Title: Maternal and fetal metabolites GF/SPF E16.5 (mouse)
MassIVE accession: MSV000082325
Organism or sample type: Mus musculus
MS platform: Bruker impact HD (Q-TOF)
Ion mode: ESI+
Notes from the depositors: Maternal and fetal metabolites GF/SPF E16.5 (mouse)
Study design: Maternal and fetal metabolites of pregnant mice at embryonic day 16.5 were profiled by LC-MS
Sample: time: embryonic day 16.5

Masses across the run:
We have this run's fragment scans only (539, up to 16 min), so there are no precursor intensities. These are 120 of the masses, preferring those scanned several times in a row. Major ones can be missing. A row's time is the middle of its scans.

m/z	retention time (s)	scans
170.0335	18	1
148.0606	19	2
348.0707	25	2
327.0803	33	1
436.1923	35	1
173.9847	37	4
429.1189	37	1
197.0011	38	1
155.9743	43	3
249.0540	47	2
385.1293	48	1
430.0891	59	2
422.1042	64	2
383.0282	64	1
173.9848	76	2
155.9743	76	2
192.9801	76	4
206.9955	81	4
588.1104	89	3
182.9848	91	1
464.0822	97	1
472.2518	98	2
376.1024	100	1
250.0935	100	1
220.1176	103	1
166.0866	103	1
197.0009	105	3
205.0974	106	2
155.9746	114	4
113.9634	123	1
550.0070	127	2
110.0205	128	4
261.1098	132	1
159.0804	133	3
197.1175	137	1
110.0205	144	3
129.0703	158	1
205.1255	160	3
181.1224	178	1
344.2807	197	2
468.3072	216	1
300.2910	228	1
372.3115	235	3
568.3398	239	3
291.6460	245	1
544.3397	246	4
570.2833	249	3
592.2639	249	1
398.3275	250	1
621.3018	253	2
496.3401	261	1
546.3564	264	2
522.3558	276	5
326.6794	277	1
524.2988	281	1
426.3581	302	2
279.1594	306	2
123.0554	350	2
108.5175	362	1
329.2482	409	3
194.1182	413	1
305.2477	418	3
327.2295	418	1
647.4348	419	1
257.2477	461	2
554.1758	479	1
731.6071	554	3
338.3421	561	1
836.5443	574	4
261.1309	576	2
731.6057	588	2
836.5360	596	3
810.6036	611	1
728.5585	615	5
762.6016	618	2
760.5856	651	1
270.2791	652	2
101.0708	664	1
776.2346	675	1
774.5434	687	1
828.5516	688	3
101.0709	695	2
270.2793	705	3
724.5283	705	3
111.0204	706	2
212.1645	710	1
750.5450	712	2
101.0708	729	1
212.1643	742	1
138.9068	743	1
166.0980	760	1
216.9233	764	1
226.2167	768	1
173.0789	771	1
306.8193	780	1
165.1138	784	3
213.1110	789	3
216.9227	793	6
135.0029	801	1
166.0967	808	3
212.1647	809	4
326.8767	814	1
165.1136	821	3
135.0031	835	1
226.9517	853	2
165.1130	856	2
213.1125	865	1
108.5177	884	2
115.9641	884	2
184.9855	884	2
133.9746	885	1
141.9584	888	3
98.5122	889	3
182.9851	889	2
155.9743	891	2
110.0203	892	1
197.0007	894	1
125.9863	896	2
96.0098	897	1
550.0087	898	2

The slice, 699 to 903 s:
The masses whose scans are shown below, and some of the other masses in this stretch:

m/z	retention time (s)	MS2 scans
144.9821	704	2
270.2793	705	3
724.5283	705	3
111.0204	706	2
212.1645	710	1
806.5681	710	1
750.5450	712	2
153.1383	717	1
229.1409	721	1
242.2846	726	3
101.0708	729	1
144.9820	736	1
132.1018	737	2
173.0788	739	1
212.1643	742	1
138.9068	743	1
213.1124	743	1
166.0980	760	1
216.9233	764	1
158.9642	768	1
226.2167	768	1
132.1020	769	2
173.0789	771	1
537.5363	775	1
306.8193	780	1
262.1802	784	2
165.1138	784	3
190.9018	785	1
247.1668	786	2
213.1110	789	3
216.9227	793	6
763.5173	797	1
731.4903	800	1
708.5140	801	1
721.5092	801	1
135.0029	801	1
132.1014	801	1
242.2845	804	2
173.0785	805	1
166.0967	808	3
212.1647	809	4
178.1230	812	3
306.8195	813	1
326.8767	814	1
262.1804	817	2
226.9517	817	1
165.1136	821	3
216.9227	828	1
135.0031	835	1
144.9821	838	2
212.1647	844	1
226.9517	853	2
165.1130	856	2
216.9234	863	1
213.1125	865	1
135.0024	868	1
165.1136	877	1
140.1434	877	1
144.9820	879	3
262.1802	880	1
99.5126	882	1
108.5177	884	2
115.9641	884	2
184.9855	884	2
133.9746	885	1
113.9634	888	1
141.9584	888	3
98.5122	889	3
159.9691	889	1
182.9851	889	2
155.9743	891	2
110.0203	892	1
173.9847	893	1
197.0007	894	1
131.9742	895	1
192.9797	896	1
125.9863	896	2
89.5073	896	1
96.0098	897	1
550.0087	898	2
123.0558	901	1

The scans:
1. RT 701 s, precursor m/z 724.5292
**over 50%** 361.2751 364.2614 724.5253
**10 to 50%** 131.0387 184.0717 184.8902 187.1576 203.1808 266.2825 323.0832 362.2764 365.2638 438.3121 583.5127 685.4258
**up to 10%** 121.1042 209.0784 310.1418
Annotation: Ion formula C41H75NO7P+; adduct and structure open. Class: Glycerophospholipids.
Assigned peaks: 184.0717 C5H15NO4P+; 266.2825 C18H36N+; 438.3121 C25H45NO3P+; 724.5253 C41H75NO7P+ precursor

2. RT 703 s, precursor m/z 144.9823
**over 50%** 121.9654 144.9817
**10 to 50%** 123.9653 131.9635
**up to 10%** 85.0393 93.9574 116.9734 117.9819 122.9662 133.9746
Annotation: Likely inorganic or metal-containing ion.

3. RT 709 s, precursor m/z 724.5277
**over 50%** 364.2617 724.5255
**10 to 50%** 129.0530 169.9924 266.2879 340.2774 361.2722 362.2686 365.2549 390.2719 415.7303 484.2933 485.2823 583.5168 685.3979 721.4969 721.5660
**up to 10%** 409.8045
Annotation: Ion formula probably C41H75NO7P+.

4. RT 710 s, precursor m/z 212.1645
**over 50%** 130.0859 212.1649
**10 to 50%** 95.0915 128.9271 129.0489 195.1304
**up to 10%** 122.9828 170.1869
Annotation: C12H22NO2+; most likely C12H21NO2 as [M+H]+. No structure assigned.
Assigned peaks: 130.0859 C6H12NO2+ loss of C6H10; 212.1649 C12H22NO2+ precursor

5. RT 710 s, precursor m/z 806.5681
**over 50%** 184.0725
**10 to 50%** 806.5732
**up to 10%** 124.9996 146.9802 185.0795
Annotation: C46H81NO8P+; most likely C46H80NO8P as [M+H]+. No structure assigned. A better scan would help confirm this.
Assigned peaks: 124.9996 C2H6O4P+; 184.0725 C5H15NO4P+; 185.0795 C9H13O4+; 806.5732 C46H81NO8P+ precursor

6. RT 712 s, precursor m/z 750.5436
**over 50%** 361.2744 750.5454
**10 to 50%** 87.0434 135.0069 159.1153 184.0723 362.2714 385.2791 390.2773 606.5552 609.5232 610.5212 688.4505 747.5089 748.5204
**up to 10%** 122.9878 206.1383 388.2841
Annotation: Ion formula C43H77NO7P+; adduct and structure open. Class: Glycerophospholipids.
Assigned peaks: 87.0434 C4H7O2+; 159.1153 C12H15+; 184.0723 C5H15NO4P+; 206.1383 C9H20NO4+; 361.2744 C23H37O3+; 388.2841 C24H38NO3+; 609.5232 C41H69O3+ loss of C2H8NO4P; 750.5454 C43H77NO7P+ precursor

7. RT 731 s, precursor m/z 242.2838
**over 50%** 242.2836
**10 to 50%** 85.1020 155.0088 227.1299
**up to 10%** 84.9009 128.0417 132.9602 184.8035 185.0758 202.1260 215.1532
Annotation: Ion formula C16H36N+; adduct and structure open.

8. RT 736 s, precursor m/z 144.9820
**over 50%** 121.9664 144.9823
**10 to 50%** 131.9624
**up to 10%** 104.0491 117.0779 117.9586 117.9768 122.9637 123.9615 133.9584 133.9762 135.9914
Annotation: Likely inorganic or metal-containing ion.

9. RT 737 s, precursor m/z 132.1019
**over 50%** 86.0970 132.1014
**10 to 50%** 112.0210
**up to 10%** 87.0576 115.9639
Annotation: C6H14NO2+; most likely C6H13NO2 as [M+H]+. No structure assigned.
Assigned peaks: 86.0970 C5H12N+ loss of CH2O2; 132.1014 C6H14NO2+ precursor

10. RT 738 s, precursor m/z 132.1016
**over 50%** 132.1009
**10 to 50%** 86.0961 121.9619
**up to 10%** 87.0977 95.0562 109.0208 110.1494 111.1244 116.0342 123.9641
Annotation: C6H14NO2+; most likely C6H13NO2 as [M+H]+. No structure assigned.

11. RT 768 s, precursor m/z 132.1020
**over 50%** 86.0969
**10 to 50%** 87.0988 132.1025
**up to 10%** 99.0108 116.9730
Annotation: C6H14NO2+; most likely C6H13NO2 as [M+H]+. No structure assigned. Class: Carboxylic acids and derivatives.
Chance of each structure for C6H13NO2 [M+H]+: Leucine, CC(C)CC(N)C(=O)O 0.30; none of these 0.70
Assigned peaks: 86.0969 C5H12N+ loss of CH2O2; 132.1025 C6H14NO2+ precursor

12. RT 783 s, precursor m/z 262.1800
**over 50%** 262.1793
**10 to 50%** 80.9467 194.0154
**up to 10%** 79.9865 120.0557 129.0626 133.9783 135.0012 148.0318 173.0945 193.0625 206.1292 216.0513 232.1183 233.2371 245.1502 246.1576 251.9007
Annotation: Ion formula probably C16H24NO2+.

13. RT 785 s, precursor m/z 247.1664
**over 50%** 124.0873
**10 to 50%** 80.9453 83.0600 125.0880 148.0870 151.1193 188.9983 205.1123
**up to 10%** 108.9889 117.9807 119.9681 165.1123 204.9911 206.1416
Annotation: Ion formula C12H19N6+; adduct and structure open. A better scan would help confirm this.
Assigned peaks: 83.0600 C4H7N2+ loss of C8H12N4; 124.0873 C6H10N3+ loss of C6H9N3; 148.0870 C8H10N3+ loss of C4H9N3; 165.1123 C8H13N4+ loss of C4H6N2

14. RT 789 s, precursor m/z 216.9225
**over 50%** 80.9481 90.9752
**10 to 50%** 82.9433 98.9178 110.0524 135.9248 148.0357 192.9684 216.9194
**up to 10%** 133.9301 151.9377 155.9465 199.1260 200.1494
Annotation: Likely inorganic or metal-containing ion.

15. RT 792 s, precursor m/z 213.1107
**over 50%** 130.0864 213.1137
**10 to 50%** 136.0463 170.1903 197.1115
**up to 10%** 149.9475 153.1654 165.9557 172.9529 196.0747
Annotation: No annotation.

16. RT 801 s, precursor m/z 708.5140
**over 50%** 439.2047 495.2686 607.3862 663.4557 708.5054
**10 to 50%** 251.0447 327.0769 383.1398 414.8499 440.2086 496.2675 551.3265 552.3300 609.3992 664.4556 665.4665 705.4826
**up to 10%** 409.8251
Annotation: Mass differences fit C2H7N to 663.4557. Ranked ion formulas (unconfirmed): C37H75NO9P+ 0.24.

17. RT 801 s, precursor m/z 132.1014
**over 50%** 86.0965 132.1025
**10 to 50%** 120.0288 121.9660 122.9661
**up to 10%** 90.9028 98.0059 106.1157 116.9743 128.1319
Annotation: C6H14NO2+; most likely C6H13NO2 as [M+H]+. No structure assigned. Class: Carboxylic acids and derivatives.
Chance of each structure for C6H13NO2 [M+H]+: Isoleucine, CCC(C)C(N)C(=O)O 0.18; Leucine, CC(C)CC(N)C(=O)O 0.05; none of these 0.77
Assigned peaks: 86.0965 C5H12N+ loss of CH2O2; 132.1025 C6H14NO2+ precursor

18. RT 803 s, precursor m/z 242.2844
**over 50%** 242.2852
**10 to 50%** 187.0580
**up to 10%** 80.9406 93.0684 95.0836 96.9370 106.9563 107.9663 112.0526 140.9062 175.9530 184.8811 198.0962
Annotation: Ion formula probably C16H36N+.

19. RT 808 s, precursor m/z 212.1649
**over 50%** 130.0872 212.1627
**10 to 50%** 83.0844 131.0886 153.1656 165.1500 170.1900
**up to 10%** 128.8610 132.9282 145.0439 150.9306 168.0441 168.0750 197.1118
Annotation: Ion formula probably C12H22NO2+. A better scan would help confirm this.

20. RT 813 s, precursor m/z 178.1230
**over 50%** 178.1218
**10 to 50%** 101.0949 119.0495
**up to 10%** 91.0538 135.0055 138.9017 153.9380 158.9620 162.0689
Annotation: Ion formula C11H16NO+; adduct and structure open.
Assigned peaks: 91.0538 C7H7+ loss of C4H9NO; 101.0949 C6H13O+ loss of C5H3N; 119.0495 C8H7O+ loss of C3H9N; 178.1218 C11H16NO+ precursor

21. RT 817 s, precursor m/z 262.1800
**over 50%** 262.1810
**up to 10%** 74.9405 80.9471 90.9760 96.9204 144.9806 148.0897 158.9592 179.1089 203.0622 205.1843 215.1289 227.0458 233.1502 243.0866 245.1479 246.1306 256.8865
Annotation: Ion formula probably C16H24NO2+.

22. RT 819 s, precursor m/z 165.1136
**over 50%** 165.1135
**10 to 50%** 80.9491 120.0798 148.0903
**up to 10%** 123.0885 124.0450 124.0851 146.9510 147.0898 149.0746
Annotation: Ion formula probably C8H13N4+. A better scan would help confirm this.

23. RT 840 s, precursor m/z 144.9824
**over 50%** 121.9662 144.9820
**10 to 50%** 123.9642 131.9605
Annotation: Likely inorganic or metal-containing ion.

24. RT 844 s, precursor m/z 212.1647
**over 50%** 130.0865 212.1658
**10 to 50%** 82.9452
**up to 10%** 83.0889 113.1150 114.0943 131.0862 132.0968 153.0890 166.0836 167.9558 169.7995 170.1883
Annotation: By mass alone: 130.0865 C6H12NO2+. Ranked ion formulas (unconfirmed): C12H22NO2+ 0.27.

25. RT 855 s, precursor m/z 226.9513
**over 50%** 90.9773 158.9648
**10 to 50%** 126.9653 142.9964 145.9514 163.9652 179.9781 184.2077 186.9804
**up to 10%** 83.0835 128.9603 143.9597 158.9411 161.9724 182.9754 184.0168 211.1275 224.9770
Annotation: Likely salt cluster ion.

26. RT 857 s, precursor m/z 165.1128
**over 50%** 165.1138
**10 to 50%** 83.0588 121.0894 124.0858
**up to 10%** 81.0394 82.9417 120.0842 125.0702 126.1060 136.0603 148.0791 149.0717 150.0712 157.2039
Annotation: Ion formula C8H13N4+; adduct and structure open. A better scan would help confirm this.

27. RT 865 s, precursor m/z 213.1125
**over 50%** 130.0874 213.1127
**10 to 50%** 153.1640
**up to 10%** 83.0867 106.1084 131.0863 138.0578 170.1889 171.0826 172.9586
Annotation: No confident match or formula.

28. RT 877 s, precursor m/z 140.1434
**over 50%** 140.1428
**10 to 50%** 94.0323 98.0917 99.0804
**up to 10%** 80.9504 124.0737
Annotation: Ion formula probably C9H18N+.

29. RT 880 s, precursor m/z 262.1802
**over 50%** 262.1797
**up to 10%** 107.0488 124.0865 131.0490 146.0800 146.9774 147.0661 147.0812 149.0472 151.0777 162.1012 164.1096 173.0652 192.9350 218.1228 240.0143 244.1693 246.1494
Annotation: C16H24NO2+; most likely C16H23NO2 as [M+H]+. No structure assigned.

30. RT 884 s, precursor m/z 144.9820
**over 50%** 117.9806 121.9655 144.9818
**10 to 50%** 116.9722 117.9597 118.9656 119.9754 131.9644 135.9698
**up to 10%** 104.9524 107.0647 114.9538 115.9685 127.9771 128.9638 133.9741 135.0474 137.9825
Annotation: Likely inorganic or metal-containing ion.

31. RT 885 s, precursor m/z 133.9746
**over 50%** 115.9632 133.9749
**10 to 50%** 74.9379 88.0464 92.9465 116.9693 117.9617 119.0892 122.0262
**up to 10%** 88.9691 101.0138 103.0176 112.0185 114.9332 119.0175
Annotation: Likely inorganic or metal-containing ion.

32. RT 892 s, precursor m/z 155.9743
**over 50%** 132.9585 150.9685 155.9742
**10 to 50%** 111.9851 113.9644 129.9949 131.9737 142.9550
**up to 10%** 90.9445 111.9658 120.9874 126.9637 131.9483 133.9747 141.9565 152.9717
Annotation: Likely inorganic or metal-containing ion.

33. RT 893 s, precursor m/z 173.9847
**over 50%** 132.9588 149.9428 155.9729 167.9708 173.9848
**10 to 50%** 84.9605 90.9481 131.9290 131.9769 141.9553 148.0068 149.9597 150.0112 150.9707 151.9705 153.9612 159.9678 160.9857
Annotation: Ion formula probably C5H4NO4S+. A better scan would help confirm this. Some main peaks are unassigned, so the spectrum may be mixed.

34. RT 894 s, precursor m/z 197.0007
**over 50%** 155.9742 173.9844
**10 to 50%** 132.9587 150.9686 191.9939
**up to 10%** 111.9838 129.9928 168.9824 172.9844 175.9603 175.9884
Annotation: Likely inorganic or metal-containing ion.

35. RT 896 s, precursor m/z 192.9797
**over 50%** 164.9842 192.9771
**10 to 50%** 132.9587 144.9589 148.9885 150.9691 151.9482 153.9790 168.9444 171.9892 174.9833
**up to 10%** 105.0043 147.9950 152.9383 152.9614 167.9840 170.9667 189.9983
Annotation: Mass differences fit CO to 164.9842, C2H2O to 150.9691, CO2 to 148.9885, C2H4O2 to 132.9587.

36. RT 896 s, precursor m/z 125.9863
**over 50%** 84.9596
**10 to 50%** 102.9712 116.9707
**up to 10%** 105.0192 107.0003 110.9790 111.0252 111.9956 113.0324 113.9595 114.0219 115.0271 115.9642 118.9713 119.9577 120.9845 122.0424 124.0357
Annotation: Likely inorganic or metal-containing ion.

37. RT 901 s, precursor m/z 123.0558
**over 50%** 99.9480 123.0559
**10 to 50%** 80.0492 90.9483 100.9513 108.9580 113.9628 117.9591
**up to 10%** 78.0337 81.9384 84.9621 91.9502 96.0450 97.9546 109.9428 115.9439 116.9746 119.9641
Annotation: Ion formula probably C6H7N2O+. A better scan would help confirm this. Some main peaks are unassigned, so the spectrum may be mixed.

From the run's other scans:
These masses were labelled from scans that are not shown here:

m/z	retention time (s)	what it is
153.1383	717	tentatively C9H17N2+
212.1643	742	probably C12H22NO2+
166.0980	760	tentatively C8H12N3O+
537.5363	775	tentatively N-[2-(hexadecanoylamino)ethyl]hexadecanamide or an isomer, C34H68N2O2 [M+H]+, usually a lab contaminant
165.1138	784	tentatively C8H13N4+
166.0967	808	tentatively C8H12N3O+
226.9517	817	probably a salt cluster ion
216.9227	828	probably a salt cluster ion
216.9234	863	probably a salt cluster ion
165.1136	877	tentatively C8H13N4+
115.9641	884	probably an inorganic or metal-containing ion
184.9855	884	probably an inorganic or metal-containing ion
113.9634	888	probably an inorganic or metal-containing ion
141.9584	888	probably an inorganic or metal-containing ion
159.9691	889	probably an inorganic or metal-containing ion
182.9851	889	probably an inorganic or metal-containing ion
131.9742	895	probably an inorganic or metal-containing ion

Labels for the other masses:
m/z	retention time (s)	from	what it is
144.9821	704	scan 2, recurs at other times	probably an inorganic or metal-containing ion (perhaps background, or a peak's tail)
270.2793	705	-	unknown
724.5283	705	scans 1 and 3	C41H75NO7P+
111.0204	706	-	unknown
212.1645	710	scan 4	probably C12H21NO2 [M+H]+
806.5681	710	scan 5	probably C46H80NO8P [M+H]+
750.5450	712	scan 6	C43H77NO7P+
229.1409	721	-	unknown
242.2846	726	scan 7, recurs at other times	probably C16H36N+ (perhaps background, or a peak's tail)
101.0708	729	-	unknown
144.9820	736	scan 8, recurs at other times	probably an inorganic or metal-containing ion (perhaps background, or a peak's tail)
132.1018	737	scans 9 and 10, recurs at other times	probably C6H13NO2 [M+H]+ (perhaps background, or a peak's tail)
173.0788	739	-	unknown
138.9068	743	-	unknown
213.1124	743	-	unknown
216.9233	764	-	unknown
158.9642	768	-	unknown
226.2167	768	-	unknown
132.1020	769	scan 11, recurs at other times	probably C6H13NO2 [M+H]+ (perhaps background, or a peak's tail)
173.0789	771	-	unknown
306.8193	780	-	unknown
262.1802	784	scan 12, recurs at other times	tentatively C16H24NO2+ (perhaps background, or a peak's tail)
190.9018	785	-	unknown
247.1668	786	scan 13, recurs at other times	probably C12H19N6+ (perhaps background, or a peak's tail)
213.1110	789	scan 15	unknown
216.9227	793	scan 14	probably an inorganic or metal-containing ion
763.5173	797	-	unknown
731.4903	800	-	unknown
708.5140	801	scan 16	unknown
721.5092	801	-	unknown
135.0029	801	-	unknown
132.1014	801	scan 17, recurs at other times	probably C6H13NO2 [M+H]+ (perhaps background, or a peak's tail)
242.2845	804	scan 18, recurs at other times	tentatively C16H36N+ (perhaps background, or a peak's tail)
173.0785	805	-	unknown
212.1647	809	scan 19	tentatively C12H22NO2+
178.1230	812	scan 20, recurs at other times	C11H16NO+ (perhaps background, or a peak's tail)
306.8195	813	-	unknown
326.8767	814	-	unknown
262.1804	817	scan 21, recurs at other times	tentatively C16H24NO2+ (perhaps background, or a peak's tail)
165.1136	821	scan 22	tentatively C8H13N4+
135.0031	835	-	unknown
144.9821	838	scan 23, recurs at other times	probably an inorganic or metal-containing ion (perhaps background, or a peak's tail)
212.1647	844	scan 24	unknown
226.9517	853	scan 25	probably a salt cluster ion
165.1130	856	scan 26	probably C8H13N4+
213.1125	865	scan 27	unknown
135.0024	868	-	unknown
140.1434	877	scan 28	tentatively C9H18N+
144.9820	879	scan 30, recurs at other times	probably an inorganic or metal-containing ion (perhaps background, or a peak's tail)
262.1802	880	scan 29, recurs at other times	probably C16H23NO2 [M+H]+ (perhaps background, or a peak's tail)
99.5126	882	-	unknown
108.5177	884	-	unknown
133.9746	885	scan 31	probably an inorganic or metal-containing ion
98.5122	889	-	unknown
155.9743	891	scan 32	probably an inorganic or metal-containing ion
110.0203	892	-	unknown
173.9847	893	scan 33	tentatively C5H4NO4S+ (the spectrum may be mixed)
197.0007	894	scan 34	probably an inorganic or metal-containing ion
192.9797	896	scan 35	unknown
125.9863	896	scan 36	probably an inorganic or metal-containing ion
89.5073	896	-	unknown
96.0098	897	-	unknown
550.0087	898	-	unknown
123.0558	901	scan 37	tentatively C6H7N2O+ (the spectrum may be mixed)